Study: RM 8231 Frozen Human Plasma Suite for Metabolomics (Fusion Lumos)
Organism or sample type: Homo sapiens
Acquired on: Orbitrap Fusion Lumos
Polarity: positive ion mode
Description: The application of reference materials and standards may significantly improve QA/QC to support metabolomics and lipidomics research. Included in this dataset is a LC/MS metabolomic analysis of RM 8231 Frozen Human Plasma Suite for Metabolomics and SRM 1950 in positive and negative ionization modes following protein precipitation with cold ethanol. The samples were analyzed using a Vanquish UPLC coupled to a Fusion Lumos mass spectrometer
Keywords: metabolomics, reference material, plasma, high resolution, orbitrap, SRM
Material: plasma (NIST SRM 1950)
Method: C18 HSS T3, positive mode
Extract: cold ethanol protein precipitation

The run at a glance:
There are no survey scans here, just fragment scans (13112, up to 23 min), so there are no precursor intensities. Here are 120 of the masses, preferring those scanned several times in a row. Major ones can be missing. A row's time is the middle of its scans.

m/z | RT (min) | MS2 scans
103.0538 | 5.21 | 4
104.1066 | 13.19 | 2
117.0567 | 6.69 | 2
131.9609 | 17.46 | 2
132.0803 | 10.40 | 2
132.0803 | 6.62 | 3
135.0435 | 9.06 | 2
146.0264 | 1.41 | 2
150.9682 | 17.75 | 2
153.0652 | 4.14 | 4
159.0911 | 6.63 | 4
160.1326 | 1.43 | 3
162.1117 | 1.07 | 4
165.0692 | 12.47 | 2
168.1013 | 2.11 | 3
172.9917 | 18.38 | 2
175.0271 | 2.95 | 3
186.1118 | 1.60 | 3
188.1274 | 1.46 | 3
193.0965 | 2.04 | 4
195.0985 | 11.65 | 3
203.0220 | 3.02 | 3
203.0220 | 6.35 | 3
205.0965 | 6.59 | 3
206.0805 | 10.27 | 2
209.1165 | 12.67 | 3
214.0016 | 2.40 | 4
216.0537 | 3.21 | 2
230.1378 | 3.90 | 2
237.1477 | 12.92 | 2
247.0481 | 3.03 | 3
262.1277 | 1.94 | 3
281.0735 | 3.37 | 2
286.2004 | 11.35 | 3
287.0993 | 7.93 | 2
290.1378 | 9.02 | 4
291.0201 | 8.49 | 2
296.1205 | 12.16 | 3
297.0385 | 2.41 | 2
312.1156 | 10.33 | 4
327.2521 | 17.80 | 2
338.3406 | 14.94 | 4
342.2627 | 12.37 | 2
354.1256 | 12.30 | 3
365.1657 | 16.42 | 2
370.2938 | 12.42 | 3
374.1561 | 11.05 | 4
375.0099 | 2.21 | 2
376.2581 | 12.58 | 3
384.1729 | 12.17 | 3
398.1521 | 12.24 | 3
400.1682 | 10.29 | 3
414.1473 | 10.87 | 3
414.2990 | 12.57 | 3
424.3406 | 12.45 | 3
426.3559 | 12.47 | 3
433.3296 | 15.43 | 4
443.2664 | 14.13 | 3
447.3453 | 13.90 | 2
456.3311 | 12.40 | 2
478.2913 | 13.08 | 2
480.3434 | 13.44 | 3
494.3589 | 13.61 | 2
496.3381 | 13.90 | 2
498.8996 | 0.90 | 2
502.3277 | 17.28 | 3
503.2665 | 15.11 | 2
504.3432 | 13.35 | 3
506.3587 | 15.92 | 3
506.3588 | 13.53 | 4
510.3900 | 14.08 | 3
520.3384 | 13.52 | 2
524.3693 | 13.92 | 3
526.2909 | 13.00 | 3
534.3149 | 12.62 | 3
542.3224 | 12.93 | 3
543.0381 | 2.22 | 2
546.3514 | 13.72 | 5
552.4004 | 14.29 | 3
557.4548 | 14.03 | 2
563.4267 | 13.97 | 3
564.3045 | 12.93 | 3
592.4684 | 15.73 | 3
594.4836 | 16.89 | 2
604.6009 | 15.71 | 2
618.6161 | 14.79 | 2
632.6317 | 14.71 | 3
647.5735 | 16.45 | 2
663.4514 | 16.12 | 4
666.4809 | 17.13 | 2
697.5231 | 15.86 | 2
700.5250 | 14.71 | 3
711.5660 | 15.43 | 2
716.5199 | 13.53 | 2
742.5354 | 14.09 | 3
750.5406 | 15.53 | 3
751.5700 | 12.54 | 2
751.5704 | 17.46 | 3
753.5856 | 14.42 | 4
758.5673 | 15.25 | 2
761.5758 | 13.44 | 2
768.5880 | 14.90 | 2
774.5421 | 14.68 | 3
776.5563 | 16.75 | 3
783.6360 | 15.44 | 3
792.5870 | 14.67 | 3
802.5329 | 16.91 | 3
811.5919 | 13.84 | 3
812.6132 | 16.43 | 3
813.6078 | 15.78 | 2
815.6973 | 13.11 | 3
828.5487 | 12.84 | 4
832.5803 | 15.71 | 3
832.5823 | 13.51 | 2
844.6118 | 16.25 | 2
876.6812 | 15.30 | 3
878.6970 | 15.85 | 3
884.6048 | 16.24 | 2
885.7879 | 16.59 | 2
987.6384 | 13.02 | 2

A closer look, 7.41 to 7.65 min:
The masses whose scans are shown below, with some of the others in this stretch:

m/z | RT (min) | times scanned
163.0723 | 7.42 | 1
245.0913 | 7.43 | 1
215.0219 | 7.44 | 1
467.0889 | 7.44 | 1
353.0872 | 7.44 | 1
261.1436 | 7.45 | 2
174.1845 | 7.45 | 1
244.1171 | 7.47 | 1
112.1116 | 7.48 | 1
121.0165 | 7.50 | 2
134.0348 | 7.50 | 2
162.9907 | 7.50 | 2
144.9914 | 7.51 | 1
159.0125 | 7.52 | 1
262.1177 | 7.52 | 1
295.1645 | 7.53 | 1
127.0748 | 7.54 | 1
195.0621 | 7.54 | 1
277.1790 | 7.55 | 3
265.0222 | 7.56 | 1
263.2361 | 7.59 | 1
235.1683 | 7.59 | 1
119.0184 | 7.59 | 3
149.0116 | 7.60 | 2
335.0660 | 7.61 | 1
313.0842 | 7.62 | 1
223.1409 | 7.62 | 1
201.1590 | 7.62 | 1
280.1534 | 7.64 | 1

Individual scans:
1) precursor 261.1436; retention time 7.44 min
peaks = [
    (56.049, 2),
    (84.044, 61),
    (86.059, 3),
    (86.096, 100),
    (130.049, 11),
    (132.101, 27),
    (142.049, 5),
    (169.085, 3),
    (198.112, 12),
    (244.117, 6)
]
Putatively gamma-Glutamylleucine (C11H20N2O5, [M+H]+): CC(C)CC(NC(=O)CCC(N)C(=O)O)C(=O)O Stereochemistry is not determined. Belongs to Organic acids and derivatives / Carboxylic acids and derivatives.
Assigned peaks: 56.049 = C3H6N+; 84.044 = C4H6NO+; 86.059 = C4H8NO+; 86.096 = C5H12N+; 130.049 = C5H8NO3+; 132.101 = C6H14NO2+; 142.049 = C6H8NO3+; 169.085 = C9H13O3+; 198.112 = C10H16NO3+

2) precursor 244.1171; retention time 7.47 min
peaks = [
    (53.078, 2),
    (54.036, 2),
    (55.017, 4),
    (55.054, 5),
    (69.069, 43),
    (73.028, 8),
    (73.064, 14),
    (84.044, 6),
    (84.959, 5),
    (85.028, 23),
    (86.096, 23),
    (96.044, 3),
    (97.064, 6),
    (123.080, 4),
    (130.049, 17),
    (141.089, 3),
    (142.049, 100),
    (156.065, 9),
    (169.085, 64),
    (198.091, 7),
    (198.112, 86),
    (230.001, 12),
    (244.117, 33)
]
Appears at about the same time as scan 1, and together they fit one molecule, C11H20N2O5, as [M+H]+ there and [M+H-NH3]+ here. That would make the ion C11H18NO5+.
Assigned peaks: 55.017 = C3H3O+; 55.054 = C4H7+; 69.069 = C5H9+; 73.028 = C3H5O2+; 73.064 = C4H9O+; 84.044 = C4H6NO+; 85.028 = C4H5O2+; 86.096 = C5H12N+; 97.064 = C6H9O+; 123.080 = C8H11O+; 130.049 = C5H8NO3+; 142.049 = C6H8NO3+; 156.065 = C7H10NO3+; 169.085 = C9H13O3+; 198.112 = C10H16NO3+; 244.117 = C11H18NO5+ precursor
Possible structures for C11H17NO5 [M+H]+ (probability): CC(C)CC(C(=O)O)N1CC(C(=O)O)CC1=O (0.37); CCC(C)C(C(=O)O)N1CC(C(=O)O)CC1=O (0.05); something else (0.58)

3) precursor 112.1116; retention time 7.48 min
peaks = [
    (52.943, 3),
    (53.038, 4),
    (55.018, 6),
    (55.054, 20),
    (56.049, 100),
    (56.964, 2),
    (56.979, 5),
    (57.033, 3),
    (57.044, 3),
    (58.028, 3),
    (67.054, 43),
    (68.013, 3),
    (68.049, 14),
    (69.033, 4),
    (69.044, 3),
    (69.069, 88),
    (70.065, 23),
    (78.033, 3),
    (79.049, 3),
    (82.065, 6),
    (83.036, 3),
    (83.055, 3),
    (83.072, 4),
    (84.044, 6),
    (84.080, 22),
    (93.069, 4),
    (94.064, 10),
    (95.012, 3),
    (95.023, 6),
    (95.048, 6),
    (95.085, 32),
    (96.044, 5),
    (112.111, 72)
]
Likely formula C7H13N ([M+H]+, ion C7H14N+). (p = 0.81).
Assigned peaks: 55.054 = C4H7+; 56.049 = C3H6N+; 67.054 = C5H7+; 68.049 = C4H6N+; 69.069 = C5H9+; 70.065 = C4H8N+; 82.065 = C5H8N+; 84.080 = C5H10N+; 95.085 = C7H11+; 112.111 = C7H14N+ precursor

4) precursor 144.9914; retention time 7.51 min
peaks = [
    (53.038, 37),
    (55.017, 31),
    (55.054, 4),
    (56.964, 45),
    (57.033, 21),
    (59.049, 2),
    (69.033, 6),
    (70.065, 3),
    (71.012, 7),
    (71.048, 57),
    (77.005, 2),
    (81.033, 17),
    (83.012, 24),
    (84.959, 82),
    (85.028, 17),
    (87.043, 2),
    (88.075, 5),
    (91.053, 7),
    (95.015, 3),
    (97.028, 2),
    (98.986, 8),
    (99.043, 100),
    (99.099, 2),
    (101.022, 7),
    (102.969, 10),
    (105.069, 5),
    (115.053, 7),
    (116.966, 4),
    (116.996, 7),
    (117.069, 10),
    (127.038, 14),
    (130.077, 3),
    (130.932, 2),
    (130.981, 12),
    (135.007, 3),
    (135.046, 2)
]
By mass alone: 83.012 C4H3O2+, 71.012 C3H3O2+. No confident formula. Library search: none.

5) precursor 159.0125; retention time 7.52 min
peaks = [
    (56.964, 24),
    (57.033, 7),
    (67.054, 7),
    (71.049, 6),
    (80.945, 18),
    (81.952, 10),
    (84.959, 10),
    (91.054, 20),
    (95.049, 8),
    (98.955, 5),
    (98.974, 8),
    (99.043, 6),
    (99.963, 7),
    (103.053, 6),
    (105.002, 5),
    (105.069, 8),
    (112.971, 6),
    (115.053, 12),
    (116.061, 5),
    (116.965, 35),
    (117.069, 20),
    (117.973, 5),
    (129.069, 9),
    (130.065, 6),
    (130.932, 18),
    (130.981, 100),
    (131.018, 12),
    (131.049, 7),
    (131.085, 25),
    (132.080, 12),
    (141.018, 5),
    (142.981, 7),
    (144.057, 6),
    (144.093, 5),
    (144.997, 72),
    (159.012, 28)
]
Precursor loses CO to 131.018, C2H4 to 130.981, C3H6 to 116.965. By mass alone: 95.049 C6H7O+, 71.049 C4H7O+, 67.054 C5H7+, 57.033 C3H5O+. No confident formula. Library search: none.

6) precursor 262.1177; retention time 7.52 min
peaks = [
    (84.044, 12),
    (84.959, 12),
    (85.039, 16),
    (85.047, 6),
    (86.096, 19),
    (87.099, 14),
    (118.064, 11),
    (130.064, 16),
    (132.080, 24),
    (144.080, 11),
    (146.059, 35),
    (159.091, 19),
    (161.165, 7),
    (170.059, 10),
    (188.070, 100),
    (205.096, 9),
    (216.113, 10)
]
[M+H]+ of C13H15N3O3; a weak lead is Glycyl-tryptophan, NCC(=O)NC(Cc1c[nH]c2ccccc12)C(=O)O or something close to it. (p = 0.64). Likely class: Carboxylic acids and derivatives.
Assigned peaks: 84.044 = C4H6NO+; 85.039 = C3H5N2O+; 86.096 = C5H12N+; 118.064 = C8H8N+; 130.064 = C9H8N+; 132.080 = C9H10N+; 144.080 = C10H10N+; 146.059 = C9H8NO+; 159.091 = C10H11N2+; 170.059 = C11H8NO+; 188.070 = C11H10NO2+; 205.096 = C11H13N2O2+

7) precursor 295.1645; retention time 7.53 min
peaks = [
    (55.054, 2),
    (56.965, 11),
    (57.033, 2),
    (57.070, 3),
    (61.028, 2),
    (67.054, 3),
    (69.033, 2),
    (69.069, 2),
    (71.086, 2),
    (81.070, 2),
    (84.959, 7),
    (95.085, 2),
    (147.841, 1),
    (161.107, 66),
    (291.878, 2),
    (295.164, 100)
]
Ranked ion formulas (unconfirmed): C15H23N2O4+, score 0.78. If right, neutral C15H22N2O4, [M+H]+. If C15H23N2O4+: assigned ions: 161.107 C10H13N2+, 57.070 C4H9+. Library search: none.

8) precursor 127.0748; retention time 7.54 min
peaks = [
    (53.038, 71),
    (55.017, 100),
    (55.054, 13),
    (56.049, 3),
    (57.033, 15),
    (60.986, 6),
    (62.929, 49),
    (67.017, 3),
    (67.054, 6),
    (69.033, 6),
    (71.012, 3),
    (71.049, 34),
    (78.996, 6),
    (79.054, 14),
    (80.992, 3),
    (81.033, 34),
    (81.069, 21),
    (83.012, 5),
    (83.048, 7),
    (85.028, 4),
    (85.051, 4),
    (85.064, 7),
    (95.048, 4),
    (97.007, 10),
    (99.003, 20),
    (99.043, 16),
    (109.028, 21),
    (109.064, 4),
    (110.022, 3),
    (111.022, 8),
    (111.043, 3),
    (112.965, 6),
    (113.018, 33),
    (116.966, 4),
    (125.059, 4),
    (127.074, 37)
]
Ion formula C7H11O2+; adduct and structure open. Possibly formed in the source. (p = 0.94).
Assigned peaks: 53.038 = C4H5+; 55.017 = C3H3O+; 55.054 = C4H7+; 57.033 = C3H5O+; 67.054 = C5H7+; 69.033 = C4H5O+; 71.049 = C4H7O+; 79.054 = C6H7+; 81.033 = C5H5O+; 81.069 = C6H9+; 83.012 = C4H3O2+; 83.048 = C5H7O+; 85.028 = C4H5O2+; 85.064 = C5H9O+; 95.048 = C6H7O+; 99.043 = C5H7O2+; 127.074 = C7H11O2+ precursor

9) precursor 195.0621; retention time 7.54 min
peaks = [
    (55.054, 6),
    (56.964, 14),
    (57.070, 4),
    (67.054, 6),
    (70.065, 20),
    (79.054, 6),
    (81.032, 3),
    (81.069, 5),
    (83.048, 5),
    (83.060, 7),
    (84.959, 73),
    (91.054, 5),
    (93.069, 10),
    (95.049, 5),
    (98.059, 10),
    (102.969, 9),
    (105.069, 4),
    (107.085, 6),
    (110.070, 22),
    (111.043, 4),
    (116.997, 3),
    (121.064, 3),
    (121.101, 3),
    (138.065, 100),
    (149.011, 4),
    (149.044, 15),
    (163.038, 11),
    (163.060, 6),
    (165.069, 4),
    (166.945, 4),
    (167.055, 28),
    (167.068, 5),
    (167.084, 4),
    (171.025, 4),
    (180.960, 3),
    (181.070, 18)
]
By mass alone: 138.065 C6H8N3O+, 93.069 C7H9+, 83.060 C4H7N2+, 81.069 C6H9+, 79.054 C6H7+, 67.054 C5H7+, 55.054 C4H7+. No confident formula. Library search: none.

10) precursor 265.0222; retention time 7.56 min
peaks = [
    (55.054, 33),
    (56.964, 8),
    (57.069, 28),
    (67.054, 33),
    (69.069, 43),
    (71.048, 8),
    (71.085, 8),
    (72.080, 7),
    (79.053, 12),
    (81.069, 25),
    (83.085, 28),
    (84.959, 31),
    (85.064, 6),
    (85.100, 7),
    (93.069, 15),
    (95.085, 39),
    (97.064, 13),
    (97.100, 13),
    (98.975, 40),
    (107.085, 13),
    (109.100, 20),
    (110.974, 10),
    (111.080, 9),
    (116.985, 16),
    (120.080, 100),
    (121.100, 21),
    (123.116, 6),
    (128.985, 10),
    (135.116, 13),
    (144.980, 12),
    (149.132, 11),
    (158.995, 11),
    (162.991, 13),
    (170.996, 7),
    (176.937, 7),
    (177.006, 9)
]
Precursor loses C6H12O6 to 84.959. By mass alone: 85.064 C5H9O+, 71.048 C4H7O+, 57.069 C4H9+, 55.054 C4H7+. No confident formula. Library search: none.

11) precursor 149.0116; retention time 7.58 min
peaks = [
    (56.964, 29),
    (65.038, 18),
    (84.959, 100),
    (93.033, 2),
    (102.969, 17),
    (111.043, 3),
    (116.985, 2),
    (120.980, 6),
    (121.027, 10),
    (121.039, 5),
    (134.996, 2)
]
Probably not a sample metabolite as such: calcium adduct ion, CaC3H9O4+. A better scan would help confirm this. (p = 0.94)

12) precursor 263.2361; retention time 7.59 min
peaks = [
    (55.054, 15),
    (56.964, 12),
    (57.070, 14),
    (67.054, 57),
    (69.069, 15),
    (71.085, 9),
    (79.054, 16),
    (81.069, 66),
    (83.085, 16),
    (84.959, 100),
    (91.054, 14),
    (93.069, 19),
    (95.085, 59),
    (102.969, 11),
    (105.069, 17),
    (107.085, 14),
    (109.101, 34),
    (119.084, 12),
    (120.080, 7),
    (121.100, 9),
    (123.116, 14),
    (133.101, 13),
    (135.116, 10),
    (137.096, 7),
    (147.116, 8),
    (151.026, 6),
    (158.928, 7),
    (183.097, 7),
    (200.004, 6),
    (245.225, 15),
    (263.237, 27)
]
Ion formula C18H31O+; adduct and structure open. (p = 1.00).
Assigned peaks: 55.054 = C4H7+; 57.070 = C4H9+; 67.054 = C5H7+; 69.069 = C5H9+; 71.085 = C5H11+; 79.054 = C6H7+; 81.069 = C6H9+; 83.085 = C6H11+; 91.054 = C7H7+; 93.069 = C7H9+; 95.085 = C7H11+; 105.069 = C8H9+; 107.085 = C8H11+; 109.101 = C8H13+; 119.084 = C9H11+; 121.100 = C9H13+; 123.116 = C9H15+; 133.101 = C10H13+; 135.116 = C10H15+; 147.116 = C11H15+; 245.225 = C18H29+; 263.237 = C18H31O+ precursor

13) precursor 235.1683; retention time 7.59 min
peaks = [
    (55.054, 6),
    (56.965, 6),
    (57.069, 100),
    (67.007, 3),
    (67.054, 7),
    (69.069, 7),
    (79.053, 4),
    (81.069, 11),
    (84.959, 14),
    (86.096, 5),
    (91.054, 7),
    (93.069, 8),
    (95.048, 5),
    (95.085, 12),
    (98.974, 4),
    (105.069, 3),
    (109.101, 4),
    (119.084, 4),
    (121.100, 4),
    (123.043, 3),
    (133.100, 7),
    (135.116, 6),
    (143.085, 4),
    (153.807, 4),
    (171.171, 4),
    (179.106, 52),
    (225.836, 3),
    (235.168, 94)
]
[M+H]+ of C15H22O2; a weak lead is 3,5-Ditert-butyl-4-hydroxybenzaldehyde, CC(C)(C)c1cc(C=O)cc(C(C)(C)C)c1O or something close to it. (p = 0.53).
Assigned peaks: 55.054 = C4H7+; 57.069 = C4H9+; 67.054 = C5H7+; 69.069 = C5H9+; 81.069 = C6H9+; 91.054 = C7H7+; 93.069 = C7H9+; 95.048 = C6H7O+; 95.085 = C7H11+; 109.101 = C8H13+; 119.084 = C9H11+; 133.100 = C10H13+; 135.116 = C10H15+; 179.106 = C11H15O2+; 235.168 = C15H23O2+ precursor
Possible structures for C15H22O2 [M+H]+ (probability): 3,5-Ditert-butyl-4-hydroxybenzaldehyde, CC(C)(C)c1cc(C=O)cc(C(C)(C)C)c1O (0.36); 3,5-Di-tert-butylsalicylaldehyde, CC(C)(C)c1cc(C=O)c(O)c(C(C)(C)C)c1 (0.12); something else (0.52)

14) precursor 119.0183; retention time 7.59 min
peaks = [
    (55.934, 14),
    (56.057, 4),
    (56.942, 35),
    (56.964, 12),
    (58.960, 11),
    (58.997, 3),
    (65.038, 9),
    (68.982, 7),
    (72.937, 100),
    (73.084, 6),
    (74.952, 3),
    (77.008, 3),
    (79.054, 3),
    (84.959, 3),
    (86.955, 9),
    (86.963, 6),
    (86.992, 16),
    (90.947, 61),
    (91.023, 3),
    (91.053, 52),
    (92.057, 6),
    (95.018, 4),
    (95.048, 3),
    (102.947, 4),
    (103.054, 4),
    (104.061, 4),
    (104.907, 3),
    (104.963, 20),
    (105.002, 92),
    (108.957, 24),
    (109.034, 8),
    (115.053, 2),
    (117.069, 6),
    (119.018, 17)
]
Probably not a sample metabolite as such: magnesium adduct ion, MgC2H7O4+. (p = 0.87)

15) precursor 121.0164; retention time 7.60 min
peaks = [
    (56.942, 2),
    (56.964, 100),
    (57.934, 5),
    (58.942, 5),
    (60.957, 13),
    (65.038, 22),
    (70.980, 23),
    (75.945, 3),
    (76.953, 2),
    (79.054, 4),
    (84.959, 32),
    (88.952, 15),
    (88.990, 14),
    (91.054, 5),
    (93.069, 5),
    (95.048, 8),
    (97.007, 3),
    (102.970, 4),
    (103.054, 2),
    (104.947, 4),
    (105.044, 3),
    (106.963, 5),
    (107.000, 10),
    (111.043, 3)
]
Probably not a sample metabolite as such: calcium adduct ion, CaC2H9O3+. (p = 0.84)

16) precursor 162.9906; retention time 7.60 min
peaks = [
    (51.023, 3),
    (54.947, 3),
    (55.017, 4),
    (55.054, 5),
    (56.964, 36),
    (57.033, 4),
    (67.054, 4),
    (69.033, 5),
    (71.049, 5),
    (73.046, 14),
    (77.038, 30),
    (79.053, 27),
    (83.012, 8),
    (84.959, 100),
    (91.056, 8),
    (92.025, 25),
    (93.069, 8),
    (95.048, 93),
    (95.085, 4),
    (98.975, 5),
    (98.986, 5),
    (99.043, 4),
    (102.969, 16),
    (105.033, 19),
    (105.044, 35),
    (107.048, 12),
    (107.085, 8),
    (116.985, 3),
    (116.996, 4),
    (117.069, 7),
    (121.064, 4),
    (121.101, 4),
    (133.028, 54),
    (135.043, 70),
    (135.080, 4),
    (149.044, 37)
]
Probably not a sample metabolite as such: calcium adduct ion, CaC3H7O5+. (p = 0.51)

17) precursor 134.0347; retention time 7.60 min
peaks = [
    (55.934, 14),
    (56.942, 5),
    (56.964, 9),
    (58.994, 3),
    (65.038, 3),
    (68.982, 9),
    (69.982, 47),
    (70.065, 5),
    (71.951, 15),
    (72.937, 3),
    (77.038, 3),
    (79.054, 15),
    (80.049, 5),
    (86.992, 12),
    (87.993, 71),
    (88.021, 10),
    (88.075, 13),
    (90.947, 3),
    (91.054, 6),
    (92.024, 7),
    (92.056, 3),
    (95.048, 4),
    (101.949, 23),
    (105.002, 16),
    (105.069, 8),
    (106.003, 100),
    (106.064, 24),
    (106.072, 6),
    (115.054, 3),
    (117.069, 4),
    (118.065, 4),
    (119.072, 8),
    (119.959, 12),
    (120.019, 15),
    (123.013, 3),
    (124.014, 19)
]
Precursor loses C2H4 to 106.003, C2H6O to 87.993. By mass alone: 92.024 C4H2N3+, 79.054 C6H7+, 70.065 C4H8N+. No confident formula. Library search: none.

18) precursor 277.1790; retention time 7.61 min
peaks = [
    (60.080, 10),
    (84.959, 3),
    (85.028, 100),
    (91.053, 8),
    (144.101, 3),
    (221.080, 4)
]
Best ion formula, uncertain: C17H25O3+. A better scan would help confirm this. (p = 0.90).
Assigned peaks: 85.028 = C4H5O2+; 91.053 = C7H7+
Possible structures for C17H24O3 [M+H]+ (probability): cyclandelate, CC1CC(OC(=O)C(O)c2ccccc2)CC(C)(C)C1 (0.29); CC(C)(C)OC(=O)OC1CC2CC1C1C3C=CC(C3)C21 (0.07); CC1(OCOC(=O)C2CC3C=CC2C3)CC2CCC1C2 (0.04); something else (0.60)

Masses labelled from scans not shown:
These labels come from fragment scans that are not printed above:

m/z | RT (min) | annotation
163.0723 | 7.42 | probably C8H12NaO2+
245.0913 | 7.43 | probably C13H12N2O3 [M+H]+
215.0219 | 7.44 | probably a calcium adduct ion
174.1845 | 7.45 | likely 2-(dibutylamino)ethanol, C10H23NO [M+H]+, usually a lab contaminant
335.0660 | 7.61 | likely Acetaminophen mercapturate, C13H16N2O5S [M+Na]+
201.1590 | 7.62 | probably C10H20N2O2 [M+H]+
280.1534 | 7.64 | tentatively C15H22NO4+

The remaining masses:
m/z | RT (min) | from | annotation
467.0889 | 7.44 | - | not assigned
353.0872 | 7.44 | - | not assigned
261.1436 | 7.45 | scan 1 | putatively gamma-Glutamylleucine or an isomer, C11H20N2O5 [M+H]+
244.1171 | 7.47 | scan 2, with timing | probably [M+H-NH3]+ of the molecule that gives 261.1436 (putatively gamma-Glutamylleucine or an isomer)
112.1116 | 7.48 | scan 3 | probably C7H13N [M+H]+
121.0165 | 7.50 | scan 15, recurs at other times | probably a calcium adduct ion (perhaps background, or a peak's tail)
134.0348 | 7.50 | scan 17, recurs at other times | not assigned (perhaps background, or a peak's tail)
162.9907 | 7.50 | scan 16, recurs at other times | probably a calcium adduct ion (perhaps background, or a peak's tail)
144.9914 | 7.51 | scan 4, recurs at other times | not assigned (perhaps background, or a peak's tail)
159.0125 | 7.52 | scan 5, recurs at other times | not assigned (perhaps background, or a peak's tail)
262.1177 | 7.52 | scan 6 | tentatively Glycyl-tryptophan or an isomer, C13H15N3O3 [M+H]+
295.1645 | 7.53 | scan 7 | not assigned
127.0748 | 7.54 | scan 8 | C7H11O2+
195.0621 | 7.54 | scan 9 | not assigned
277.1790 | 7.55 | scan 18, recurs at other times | tentatively C17H25O3+ (perhaps background, or a peak's tail)
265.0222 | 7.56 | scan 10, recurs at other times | not assigned (perhaps background, or a peak's tail)
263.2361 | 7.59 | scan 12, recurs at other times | C18H31O+ (perhaps background, or a peak's tail)
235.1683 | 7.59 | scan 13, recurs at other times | tentatively 3,5-Ditert-butyl-4-hydroxybenzaldehyde or an isomer, C15H22O2 [M+H]+, usually a lab contaminant (perhaps background, or a peak's tail)
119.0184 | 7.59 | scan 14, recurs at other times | probably a magnesium adduct ion (perhaps background, or a peak's tail)
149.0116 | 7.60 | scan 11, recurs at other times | probably a calcium adduct ion (perhaps background, or a peak's tail)
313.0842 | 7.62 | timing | probably [M+H]+ of the molecule that gives 335.0660 (likely Acetaminophen mercapturate)
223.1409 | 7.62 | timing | probably [M+Na]+ of the molecule that gives 201.1590 (C10H20N2O2)

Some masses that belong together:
- At 7.45 min, 2 masses probably come from one molecule, putatively gamma-Glutamylleucine or an isomer (C11H20N2O5): 261.1436 [M+H]+ and 244.1171 [M+H-NH3]+.
- At 7.61 min, 2 masses probably come from one molecule, likely Acetaminophen mercapturate (C13H16N2O5S): 335.0660 [M+Na]+ and 313.0842 [M+H]+.
- At 7.62 min, 2 masses probably come from one molecule, C10H20N2O2: 201.1590 [M+H]+ and 223.1409 [M+Na]+.